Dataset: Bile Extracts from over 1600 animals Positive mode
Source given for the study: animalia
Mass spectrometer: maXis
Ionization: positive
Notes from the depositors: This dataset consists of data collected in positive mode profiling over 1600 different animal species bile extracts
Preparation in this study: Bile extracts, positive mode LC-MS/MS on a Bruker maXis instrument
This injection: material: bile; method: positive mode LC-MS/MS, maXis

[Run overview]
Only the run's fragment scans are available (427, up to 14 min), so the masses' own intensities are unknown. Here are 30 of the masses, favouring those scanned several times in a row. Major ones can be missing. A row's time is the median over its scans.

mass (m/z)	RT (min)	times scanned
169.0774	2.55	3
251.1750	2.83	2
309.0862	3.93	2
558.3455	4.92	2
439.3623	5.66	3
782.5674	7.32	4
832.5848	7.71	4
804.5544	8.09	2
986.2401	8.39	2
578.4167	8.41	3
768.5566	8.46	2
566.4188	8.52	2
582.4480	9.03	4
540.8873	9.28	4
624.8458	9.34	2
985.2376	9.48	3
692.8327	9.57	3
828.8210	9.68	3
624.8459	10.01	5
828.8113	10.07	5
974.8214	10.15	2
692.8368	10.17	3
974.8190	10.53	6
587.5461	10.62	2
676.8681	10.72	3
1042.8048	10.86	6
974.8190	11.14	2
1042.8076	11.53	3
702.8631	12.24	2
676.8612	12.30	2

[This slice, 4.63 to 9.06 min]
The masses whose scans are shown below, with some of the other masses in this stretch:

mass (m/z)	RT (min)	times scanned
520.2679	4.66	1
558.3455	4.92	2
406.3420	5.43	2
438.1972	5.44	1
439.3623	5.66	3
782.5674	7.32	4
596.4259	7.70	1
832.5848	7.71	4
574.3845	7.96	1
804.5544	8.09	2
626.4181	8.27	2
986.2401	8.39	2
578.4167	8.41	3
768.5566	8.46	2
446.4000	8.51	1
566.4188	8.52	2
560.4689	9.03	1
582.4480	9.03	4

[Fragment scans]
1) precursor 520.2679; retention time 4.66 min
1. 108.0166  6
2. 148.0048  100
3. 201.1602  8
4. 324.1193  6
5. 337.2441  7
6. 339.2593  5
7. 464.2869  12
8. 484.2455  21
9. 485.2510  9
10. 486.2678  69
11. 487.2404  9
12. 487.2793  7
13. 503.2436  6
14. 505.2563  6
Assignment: Ion formula probably C26H43NNaO6S+.
Annotated peaks:
503.2436 = C26H40NaO6S+ (loss of NH3)

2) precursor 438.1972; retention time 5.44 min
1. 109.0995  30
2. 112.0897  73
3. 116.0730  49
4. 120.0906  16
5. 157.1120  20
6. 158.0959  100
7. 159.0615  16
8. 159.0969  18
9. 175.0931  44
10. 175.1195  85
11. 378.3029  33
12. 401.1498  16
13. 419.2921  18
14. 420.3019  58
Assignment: Ion formula probably C24H30NaO6+. The selected precursor is its M+1 isotope peak.

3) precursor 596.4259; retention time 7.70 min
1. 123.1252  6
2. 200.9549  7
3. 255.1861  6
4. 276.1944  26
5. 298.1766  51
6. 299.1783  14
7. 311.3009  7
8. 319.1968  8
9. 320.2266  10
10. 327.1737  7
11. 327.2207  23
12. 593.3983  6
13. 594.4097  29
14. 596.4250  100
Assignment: Ranked ion formulas (unconfirmed): C32H58N3O7+, score 0.16.

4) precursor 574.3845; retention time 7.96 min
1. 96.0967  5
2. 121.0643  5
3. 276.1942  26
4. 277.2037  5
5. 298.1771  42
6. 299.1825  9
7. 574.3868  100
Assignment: Ranked ion formulas (unconfirmed): C30H57NO7P+, score 0.31; C28H58NNaO7P+, score 0.11.

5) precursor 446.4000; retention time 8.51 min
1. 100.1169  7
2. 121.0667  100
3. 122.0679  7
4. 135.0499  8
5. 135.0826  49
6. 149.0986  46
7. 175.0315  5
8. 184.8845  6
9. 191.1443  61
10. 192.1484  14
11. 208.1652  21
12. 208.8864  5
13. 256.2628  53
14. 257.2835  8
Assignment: Ion formula probably C29H52NO2+. This ion alone may not settle the call. Much of the strong signal is not assigned to this ion.

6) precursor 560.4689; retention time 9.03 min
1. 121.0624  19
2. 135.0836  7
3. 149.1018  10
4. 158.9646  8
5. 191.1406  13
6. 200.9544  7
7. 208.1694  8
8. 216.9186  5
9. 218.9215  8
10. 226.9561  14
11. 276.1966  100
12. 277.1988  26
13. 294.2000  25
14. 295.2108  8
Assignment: Likely formula C35H61NO4 ([M+H]+, ion C35H62NO4+). This ion alone may not settle the call.
Annotated peaks:
208.1694 = C13H22NO+
276.1966 = C17H26NO2+

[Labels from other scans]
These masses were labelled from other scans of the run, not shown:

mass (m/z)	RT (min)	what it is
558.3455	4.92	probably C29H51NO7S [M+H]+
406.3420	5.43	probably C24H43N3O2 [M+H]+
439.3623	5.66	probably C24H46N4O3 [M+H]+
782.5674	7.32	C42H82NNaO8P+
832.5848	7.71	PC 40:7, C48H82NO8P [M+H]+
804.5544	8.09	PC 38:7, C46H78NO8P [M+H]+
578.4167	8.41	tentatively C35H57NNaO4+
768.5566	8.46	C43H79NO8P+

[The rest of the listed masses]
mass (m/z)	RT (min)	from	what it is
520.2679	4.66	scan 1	tentatively C26H43NNaO6S+
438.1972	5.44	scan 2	perhaps an isotope peak of C24H30NaO6+
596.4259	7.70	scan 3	unlabelled
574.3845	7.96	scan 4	unlabelled
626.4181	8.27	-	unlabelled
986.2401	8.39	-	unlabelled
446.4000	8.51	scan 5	tentatively C29H52NO2+ (the spectrum may be mixed)
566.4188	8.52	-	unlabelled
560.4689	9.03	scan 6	probably C35H61NO4 [M+H]+
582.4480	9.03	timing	probably [M+Na]+ of the molecule that gives 560.4689 (C35H61NO4)

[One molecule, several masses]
- At 9.03 min, 2 masses probably come from one molecule, C35H61NO4: 560.4689 [M+H]+ and 582.4480 [M+Na]+.